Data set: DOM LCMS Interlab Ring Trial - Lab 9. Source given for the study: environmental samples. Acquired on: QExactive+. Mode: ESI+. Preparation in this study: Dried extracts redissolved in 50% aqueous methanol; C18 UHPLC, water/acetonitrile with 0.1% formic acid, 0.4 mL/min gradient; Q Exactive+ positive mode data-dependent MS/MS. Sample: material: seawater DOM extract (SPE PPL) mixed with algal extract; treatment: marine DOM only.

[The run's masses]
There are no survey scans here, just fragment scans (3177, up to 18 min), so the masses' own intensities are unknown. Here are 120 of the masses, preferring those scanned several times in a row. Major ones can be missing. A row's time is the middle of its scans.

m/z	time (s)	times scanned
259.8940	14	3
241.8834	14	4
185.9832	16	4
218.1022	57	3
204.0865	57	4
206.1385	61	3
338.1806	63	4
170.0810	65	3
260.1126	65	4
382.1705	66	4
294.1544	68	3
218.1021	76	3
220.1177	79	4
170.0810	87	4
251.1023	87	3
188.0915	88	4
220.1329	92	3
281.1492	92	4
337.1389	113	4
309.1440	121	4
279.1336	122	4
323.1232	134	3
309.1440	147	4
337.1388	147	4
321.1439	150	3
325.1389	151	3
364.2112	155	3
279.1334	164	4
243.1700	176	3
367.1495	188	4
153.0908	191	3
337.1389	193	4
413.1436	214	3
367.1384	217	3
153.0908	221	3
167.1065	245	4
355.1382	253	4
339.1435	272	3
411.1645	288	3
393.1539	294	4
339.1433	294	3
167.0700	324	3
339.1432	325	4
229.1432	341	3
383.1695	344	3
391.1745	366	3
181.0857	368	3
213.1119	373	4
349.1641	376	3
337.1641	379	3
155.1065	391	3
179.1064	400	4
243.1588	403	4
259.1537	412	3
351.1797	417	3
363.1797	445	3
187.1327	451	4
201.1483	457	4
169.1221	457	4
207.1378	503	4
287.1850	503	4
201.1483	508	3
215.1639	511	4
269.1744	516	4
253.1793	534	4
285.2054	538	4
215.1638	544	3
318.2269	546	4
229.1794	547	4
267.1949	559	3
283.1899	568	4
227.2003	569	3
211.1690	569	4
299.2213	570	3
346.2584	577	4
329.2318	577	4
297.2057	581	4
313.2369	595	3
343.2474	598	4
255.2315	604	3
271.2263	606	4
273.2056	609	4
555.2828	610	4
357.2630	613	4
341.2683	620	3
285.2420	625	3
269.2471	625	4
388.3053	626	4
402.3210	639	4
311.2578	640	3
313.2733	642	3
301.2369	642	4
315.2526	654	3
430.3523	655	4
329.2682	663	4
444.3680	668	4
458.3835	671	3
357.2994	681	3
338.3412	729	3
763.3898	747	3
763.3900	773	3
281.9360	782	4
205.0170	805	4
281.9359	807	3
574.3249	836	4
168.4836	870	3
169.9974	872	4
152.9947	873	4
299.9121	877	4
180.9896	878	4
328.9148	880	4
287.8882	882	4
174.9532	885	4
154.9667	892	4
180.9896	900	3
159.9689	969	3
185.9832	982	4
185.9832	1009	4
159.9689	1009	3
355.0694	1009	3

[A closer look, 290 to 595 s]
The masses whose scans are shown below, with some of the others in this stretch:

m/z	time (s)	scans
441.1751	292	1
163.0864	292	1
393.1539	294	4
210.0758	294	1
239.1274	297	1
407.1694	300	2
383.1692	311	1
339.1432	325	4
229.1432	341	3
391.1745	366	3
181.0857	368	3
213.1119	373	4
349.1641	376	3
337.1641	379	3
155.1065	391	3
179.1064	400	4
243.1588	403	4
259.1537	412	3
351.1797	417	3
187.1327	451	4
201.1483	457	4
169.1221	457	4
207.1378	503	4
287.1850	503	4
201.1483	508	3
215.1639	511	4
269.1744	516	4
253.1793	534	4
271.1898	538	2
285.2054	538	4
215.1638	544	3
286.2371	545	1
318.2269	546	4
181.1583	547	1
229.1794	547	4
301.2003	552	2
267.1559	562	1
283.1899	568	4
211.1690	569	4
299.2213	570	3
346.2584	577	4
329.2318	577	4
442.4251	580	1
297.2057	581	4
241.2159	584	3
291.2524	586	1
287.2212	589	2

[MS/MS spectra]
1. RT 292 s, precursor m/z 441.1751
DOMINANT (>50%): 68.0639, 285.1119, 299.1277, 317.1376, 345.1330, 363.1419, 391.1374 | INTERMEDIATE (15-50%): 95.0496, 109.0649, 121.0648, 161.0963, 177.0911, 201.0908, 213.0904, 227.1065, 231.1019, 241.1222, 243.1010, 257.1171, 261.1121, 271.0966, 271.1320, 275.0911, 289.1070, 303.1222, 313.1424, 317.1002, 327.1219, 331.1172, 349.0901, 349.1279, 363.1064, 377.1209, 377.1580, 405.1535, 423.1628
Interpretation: C21H29O10+; most likely C21H28O10 as [M+H]+. No structure assigned.

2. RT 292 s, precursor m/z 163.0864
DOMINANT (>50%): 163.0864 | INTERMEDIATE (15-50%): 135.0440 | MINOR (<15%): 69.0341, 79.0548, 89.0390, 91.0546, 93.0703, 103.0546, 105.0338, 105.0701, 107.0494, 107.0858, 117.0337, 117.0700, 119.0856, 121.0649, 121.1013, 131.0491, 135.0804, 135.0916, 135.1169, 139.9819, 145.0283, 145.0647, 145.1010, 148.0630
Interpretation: Best ion formula, uncertain: C9H11N2O+.

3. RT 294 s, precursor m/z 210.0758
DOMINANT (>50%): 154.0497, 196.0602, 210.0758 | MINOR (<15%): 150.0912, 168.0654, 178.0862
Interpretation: C10H12NO4+; most likely C10H11NO4 as [M+H]+. No structure assigned.
Fragment ions: 154.0497 C7H8NO3+; 196.0602 C9H10NO4+; 210.0758 C10H12NO4+ precursor

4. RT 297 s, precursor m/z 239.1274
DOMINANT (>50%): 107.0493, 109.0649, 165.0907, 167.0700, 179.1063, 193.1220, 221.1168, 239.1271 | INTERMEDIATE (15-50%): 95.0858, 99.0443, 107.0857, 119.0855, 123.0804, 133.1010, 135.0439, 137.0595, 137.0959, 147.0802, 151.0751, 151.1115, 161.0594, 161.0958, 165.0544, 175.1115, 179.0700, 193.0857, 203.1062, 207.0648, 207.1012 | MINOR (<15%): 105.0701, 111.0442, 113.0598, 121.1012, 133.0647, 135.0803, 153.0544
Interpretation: C13H19O4+; most likely C13H18O4 as [M+H]+. No structure assigned.
Fragment ions: 95.0858 C7H11+; 99.0443 C5H7O2+; 105.0701 C8H9+; 107.0493 C7H7O+; 107.0857 C8H11+; 109.0649 C7H9O+; 111.0442 C6H7O2+; 113.0598 C6H9O2+; 119.0855 C9H11+; 121.1012 C9H13+; 123.0804 C8H11O+; 133.0647 C9H9O+; 133.1010 C10H13+; 135.0439 C8H7O2+; 135.0803 C9H11O+; 137.0595 C8H9O2+; 137.0959 C9H13O+; 147.0802 C10H11O+; 151.0751 C9H11O2+; 151.1115 C10H15O+; 153.0544 C8H9O3+; 161.0594 C10H9O2+; 161.0958 C11H13O+; 165.0544 C9H9O3+; 165.0907 C10H13O2+; 167.0700 C9H11O3+; 175.1115 C12H15O+; 179.0700 C10H11O3+; 179.1063 C11H15O2+; 193.0857 C11H13O3+; 193.1220 C12H17O2+; 203.1062 C13H15O2+; 207.1012 C12H15O3+; 221.1168 C13H17O3+; 239.1271 C13H19O4+ precursor

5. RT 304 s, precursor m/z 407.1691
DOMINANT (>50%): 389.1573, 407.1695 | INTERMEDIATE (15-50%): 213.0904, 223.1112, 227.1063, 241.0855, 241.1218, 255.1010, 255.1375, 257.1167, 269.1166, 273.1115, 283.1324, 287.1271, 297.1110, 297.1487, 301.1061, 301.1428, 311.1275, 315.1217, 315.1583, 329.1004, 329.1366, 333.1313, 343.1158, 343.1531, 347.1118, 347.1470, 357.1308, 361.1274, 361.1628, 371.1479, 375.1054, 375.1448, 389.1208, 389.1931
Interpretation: C21H27O8+; most likely C21H26O8 as [M+H]+. No structure assigned.

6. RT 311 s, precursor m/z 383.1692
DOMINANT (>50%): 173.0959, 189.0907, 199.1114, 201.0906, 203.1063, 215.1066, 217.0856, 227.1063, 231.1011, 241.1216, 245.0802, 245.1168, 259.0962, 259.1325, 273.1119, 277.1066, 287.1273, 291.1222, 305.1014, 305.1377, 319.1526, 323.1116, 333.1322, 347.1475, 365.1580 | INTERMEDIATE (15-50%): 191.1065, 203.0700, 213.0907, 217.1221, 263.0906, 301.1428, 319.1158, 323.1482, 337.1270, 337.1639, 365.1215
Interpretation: C19H27O8+; most likely C19H26O8 as [M+H]+. No structure assigned.

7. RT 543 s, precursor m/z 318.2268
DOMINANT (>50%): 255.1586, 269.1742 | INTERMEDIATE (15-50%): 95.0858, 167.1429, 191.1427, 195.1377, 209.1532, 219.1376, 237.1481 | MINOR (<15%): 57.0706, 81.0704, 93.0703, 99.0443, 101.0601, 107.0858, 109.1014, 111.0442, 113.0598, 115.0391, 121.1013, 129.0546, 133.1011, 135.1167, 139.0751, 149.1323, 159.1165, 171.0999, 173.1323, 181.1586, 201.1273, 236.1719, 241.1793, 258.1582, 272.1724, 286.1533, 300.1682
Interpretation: C16H32NO5+; most likely C16H28O5 as [M+NH4]+. No structure assigned.
Fragment ions: 57.0706 C4H9+; 81.0704 C6H9+; 93.0703 C7H9+; 95.0858 C7H11+; 99.0443 C5H7O2+; 101.0601 C5H9O2+; 107.0858 C8H11+; 109.1014 C8H13+; 111.0442 C6H7O2+; 113.0598 C6H9O2+; 115.0391 C5H7O3+; 121.1013 C9H13+; 129.0546 C6H9O3+; 133.1011 C10H13+; 135.1167 C10H15+; 139.0751 C8H11O2+; 149.1323 C11H17+; 159.1165 C12H15+; 167.1429 C11H19O+; 173.1323 C13H17+; 181.1586 C12H21O+; 191.1427 C13H19O+; 201.1273 C14H17O+; 209.1532 C13H21O2+; 219.1376 C14H19O2+; 237.1481 C14H21O3+

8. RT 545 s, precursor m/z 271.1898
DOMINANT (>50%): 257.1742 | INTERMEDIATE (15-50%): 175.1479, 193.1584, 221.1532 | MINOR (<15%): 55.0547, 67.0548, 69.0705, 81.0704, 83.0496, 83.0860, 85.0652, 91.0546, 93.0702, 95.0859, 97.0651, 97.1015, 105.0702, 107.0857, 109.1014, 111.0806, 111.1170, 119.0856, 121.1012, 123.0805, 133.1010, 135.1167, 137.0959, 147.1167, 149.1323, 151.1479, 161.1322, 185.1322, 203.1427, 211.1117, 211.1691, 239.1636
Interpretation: Composition C15H27O4+; not identified further.
Fragment ions: 69.0705 C5H9+; 81.0704 C6H9+; 83.0860 C6H11+; 93.0702 C7H9+; 95.0859 C7H11+; 97.1015 C7H13+; 107.0857 C8H11+; 109.1014 C8H13+; 119.0856 C9H11+; 121.1012 C9H13+; 123.0805 C8H11O+; 133.1010 C10H13+; 137.0959 C9H13O+; 147.1167 C11H15+; 149.1323 C11H17+; 151.1479 C11H19+; 175.1479 C13H19+; 185.1322 C14H17+; 193.1584 C13H21O+; 203.1427 C14H19O+; 221.1532 C14H21O2+

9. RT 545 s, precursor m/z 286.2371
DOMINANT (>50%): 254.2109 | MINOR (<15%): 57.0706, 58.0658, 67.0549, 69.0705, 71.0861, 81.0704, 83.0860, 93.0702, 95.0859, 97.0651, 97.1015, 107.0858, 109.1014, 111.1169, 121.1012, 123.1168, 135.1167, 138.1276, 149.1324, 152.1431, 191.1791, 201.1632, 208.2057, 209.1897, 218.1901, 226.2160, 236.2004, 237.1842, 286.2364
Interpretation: C16H32NO3+; most likely C16H31NO3 as [M+H]+. No structure assigned.

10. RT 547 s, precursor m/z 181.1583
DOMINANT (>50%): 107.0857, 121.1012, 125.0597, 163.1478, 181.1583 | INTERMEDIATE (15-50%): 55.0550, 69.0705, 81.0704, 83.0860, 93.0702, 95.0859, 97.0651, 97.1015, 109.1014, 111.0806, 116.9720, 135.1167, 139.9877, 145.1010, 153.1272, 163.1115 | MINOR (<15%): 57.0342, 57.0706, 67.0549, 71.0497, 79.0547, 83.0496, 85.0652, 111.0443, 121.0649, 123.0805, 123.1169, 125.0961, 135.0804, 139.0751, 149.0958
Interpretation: Composition C12H21O+; not identified further.
Fragment ions: 55.0550 C4H7+; 57.0342 C3H5O+; 57.0706 C4H9+; 67.0549 C5H7+; 69.0705 C5H9+; 71.0497 C4H7O+; 79.0547 C6H7+; 81.0704 C6H9+; 83.0496 C5H7O+; 83.0860 C6H11+; 85.0652 C5H9O+; 93.0702 C7H9+; 95.0859 C7H11+; 97.0651 C6H9O+; 97.1015 C7H13+; 107.0857 C8H11+; 109.1014 C8H13+; 111.0806 C7H11O+; 121.1012 C9H13+; 123.0805 C8H11O+; 123.1169 C9H15+; 125.0961 C8H13O+; 135.1167 C10H15+; 153.1272 C10H17O+; 163.1478 C12H19+; 181.1583 C12H21O+ precursor

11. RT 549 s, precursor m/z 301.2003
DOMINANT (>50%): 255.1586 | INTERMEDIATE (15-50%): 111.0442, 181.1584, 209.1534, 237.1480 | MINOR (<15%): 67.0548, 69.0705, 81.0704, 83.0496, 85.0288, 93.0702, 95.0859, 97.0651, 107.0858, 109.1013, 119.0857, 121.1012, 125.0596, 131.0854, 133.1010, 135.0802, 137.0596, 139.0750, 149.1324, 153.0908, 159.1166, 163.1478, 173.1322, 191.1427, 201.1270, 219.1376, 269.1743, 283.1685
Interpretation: C16H29O5+; most likely C16H28O5 as [M+H]+. No structure assigned.

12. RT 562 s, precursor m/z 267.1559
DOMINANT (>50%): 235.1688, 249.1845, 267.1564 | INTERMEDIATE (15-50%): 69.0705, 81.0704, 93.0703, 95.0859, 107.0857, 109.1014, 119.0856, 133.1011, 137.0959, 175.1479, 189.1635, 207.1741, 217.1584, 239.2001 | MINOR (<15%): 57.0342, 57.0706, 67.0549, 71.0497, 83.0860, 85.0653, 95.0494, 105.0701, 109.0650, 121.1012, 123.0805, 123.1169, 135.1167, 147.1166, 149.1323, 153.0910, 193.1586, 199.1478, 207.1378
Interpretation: C13H24NaO4+; most likely C13H24O4 as [M+Na]+. No structure assigned. This ion alone may not settle the call.
Fragment ions: 57.0342 C3H5O+; 57.0706 C4H9+; 67.0549 C5H7+; 69.0705 C5H9+; 71.0497 C4H7O+; 81.0704 C6H9+; 83.0860 C6H11+; 85.0653 C5H9O+; 93.0703 C7H9+; 95.0494 C6H7O+; 95.0859 C7H11+; 105.0701 C8H9+; 107.0857 C8H11+; 109.0650 C7H9O+; 109.1014 C8H13+; 119.0856 C9H11+; 121.1012 C9H13+; 123.0805 C8H11O+; 123.1169 C9H15+; 133.1011 C10H13+; 135.1167 C10H15+; 137.0959 C9H13O+; 147.1166 C11H15+; 149.1323 C11H17+; 153.0910 C9H13O2+; 175.1479 C13H19+; 193.1586 C13H21O+; 207.1378 C13H19O2+; 267.1564 C13H24NaO4+ precursor

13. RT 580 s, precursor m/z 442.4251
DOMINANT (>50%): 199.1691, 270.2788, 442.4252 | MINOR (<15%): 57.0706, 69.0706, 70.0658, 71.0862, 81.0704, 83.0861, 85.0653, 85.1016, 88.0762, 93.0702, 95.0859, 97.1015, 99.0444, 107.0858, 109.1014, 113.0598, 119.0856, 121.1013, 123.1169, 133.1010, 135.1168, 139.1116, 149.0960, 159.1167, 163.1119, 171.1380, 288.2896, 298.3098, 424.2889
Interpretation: Best ion formula, uncertain: C27H56NO3+.
Fragment ions: 57.0706 C4H9+; 69.0706 C5H9+; 71.0862 C5H11+; 81.0704 C6H9+; 88.0762 C4H10NO+; 93.0702 C7H9+; 95.0859 C7H11+; 97.1015 C7H13+; 99.0444 C5H7O2+; 109.1014 C8H13+; 121.1013 C9H13+; 133.1010 C10H13+; 171.1380 C10H19O2+; 199.1691 C12H23O2+; 270.2788 C17H36NO+; 288.2896 C17H38NO2+; 442.4252 C27H56NO3+ precursor

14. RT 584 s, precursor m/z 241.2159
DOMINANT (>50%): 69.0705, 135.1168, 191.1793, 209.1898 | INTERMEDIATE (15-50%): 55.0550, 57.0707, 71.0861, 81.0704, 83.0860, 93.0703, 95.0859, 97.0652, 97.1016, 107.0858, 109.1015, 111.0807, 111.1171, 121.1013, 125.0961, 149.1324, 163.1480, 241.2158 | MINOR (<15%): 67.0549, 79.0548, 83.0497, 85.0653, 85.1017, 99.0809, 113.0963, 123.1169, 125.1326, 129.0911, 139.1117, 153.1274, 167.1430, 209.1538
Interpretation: C15H29O2+; most likely C15H28O2 as [M+H]+. No structure assigned. Class: Fatty Acyls.
Fragment ions: 55.0550 C4H7+; 57.0707 C4H9+; 67.0549 C5H7+; 69.0705 C5H9+; 71.0861 C5H11+; 79.0548 C6H7+; 81.0704 C6H9+; 83.0497 C5H7O+; 83.0860 C6H11+; 85.0653 C5H9O+; 85.1017 C6H13+; 93.0703 C7H9+; 95.0859 C7H11+; 97.0652 C6H9O+; 97.1016 C7H13+; 99.0809 C6H11O+; 107.0858 C8H11+; 109.1015 C8H13+; 111.0807 C7H11O+; 111.1171 C8H15+; 113.0963 C7H13O+; 121.1013 C9H13+; 123.1169 C9H15+; 125.0961 C8H13O+; 125.1326 C9H17+; 129.0911 C7H13O2+; 139.1117 C9H15O+; 153.1274 C10H17O+; 163.1480 C12H19+; 167.1430 C11H19O+; 191.1793 C14H23+; 209.1898 C14H25O+; 241.2158 C15H29O2+ precursor

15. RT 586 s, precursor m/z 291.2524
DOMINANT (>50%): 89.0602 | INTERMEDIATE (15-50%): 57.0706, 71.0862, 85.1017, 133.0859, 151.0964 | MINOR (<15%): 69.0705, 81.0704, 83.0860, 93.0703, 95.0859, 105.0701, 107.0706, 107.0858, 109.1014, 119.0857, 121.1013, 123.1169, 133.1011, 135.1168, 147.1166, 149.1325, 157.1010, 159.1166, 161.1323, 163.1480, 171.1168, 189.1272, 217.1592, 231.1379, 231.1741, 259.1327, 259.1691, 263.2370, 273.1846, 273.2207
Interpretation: [M+H]+ of C16H34O4; a weak lead is 2-[2-(2-decoxyethoxy)ethoxy]ethanol, CCCCCCCCCCOCCOCCOCCO or something close to it. Class: Organooxygen compounds.
Fragment ions: 57.0706 C4H9+; 71.0862 C5H11+; 81.0704 C6H9+; 83.0860 C6H11+; 85.1017 C6H13+; 93.0703 C7H9+; 95.0859 C7H11+; 107.0706 C4H11O3+; 107.0858 C8H11+; 109.1014 C8H13+; 121.1013 C9H13+; 123.1169 C9H15+; 133.1011 C10H13+; 135.1168 C10H15+; 151.0964 C6H15O4+

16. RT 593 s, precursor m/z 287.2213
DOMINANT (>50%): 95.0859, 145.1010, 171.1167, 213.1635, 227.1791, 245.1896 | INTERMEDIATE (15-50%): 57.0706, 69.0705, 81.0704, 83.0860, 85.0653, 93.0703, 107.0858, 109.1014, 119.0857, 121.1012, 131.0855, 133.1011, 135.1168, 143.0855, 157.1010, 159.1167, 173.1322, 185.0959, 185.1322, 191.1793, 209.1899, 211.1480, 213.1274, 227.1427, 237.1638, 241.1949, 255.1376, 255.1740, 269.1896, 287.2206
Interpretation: C16H31O4+; most likely C16H30O4 as [M+H]+. No structure assigned.
Fragment ions: 57.0706 C4H9+; 69.0705 C5H9+; 81.0704 C6H9+; 83.0860 C6H11+; 85.0653 C5H9O+; 93.0703 C7H9+; 95.0859 C7H11+; 107.0858 C8H11+; 109.1014 C8H13+; 119.0857 C9H11+; 121.1012 C9H13+; 131.0855 C10H11+; 133.1011 C10H13+; 135.1168 C10H15+; 143.0855 C11H11+; 145.1010 C11H13+; 157.1010 C12H13+; 171.1167 C13H15+; 173.1322 C13H17+; 185.1322 C14H17+; 191.1793 C14H23+; 209.1899 C14H25O+; 287.2206 C16H31O4+ precursor

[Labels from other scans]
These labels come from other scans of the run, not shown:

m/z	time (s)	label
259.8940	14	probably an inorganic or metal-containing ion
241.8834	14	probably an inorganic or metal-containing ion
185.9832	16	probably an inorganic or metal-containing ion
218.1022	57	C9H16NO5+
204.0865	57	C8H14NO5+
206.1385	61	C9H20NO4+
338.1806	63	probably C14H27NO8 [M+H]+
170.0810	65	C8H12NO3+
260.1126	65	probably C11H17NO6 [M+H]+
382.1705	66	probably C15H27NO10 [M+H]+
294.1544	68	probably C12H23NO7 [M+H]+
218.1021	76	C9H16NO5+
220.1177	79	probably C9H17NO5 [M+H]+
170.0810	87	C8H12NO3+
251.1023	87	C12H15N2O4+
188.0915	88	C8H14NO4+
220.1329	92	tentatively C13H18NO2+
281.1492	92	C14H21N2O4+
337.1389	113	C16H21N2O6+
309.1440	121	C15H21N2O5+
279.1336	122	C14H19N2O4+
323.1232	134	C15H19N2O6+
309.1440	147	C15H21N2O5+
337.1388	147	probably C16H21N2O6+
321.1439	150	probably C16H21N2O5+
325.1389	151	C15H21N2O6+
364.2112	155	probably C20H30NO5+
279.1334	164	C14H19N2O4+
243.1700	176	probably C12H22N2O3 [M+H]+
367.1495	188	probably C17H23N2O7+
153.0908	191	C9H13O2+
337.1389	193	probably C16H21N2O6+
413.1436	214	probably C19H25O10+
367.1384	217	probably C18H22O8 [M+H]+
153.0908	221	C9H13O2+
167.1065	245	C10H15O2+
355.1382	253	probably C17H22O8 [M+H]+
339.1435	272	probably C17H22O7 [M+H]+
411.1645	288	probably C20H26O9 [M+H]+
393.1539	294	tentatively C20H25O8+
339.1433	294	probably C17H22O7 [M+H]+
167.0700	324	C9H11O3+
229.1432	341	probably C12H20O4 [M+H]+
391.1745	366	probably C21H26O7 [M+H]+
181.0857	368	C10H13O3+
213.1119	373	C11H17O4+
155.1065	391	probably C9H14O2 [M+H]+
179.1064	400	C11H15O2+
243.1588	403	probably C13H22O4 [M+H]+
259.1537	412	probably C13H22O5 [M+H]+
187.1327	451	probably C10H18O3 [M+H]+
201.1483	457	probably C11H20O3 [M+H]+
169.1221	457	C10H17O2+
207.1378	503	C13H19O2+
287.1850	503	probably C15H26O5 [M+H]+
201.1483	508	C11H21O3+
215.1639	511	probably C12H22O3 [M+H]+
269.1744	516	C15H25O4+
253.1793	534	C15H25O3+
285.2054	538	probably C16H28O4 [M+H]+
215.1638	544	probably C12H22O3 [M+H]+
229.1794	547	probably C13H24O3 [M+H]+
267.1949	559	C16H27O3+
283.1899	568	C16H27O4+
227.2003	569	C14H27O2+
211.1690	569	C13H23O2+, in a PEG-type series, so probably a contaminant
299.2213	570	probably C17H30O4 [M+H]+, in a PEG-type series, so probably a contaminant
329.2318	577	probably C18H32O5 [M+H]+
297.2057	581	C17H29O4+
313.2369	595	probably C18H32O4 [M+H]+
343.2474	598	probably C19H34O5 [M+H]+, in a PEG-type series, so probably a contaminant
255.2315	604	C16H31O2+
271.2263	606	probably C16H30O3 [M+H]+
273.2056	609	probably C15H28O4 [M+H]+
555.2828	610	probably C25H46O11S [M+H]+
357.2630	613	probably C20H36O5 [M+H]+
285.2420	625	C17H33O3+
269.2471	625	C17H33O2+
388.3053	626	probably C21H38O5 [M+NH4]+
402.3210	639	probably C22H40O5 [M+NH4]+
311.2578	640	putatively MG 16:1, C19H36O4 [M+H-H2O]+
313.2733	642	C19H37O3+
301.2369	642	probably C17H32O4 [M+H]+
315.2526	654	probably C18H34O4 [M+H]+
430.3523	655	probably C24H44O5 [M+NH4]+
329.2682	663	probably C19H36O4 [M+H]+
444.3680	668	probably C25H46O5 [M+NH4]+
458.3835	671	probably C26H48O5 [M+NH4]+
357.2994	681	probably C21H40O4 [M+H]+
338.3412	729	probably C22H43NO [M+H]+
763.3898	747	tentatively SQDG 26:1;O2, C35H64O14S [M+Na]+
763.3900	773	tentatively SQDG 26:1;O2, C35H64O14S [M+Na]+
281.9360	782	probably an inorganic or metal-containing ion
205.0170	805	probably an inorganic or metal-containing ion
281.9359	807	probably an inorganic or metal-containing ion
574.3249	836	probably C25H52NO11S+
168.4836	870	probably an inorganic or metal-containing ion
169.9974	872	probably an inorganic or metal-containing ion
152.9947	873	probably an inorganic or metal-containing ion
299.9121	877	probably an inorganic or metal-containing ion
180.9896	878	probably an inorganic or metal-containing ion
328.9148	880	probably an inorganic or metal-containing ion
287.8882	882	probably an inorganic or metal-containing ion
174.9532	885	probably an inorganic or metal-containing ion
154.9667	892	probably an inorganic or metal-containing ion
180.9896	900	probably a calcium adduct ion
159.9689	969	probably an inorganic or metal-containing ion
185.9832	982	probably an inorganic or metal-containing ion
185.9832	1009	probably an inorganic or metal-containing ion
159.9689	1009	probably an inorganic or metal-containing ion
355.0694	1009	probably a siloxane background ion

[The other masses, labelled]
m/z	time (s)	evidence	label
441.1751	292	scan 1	probably C21H28O10 [M+H]+
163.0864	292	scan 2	tentatively C9H11N2O+
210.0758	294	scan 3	probably C10H11NO4 [M+H]+
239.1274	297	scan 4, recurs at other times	probably C13H18O4 [M+H]+ (perhaps background, or a peak's tail)
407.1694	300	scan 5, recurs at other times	probably C21H26O8 [M+H]+ (perhaps background, or a peak's tail)
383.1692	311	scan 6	probably C19H26O8 [M+H]+
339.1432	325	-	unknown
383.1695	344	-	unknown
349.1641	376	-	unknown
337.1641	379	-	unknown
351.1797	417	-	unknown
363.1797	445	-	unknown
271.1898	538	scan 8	C15H27O4+
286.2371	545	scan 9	probably C16H31NO3 [M+H]+
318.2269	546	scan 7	probably C16H28O5 [M+NH4]+
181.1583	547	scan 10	C12H21O+
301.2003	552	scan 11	probably C16H28O5 [M+H]+
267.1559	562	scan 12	probably C13H24O4 [M+Na]+
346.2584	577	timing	probably [M+NH4]+ of the molecule that gives 329.2318 (C18H32O5)
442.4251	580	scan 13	tentatively C27H56NO3+
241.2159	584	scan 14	probably C15H28O2 [M+H]+
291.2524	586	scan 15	tentatively 2-[2-(2-decoxyethoxy)ethoxy]ethanol or an isomer, C16H34O4 [M+H]+, usually a lab contaminant
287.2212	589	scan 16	probably C16H30O4 [M+H]+
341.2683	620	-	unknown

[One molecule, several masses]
- At 577 s, 2 masses probably come from one molecule, C18H32O5: 329.2318 [M+H]+ and 346.2584 [M+NH4]+.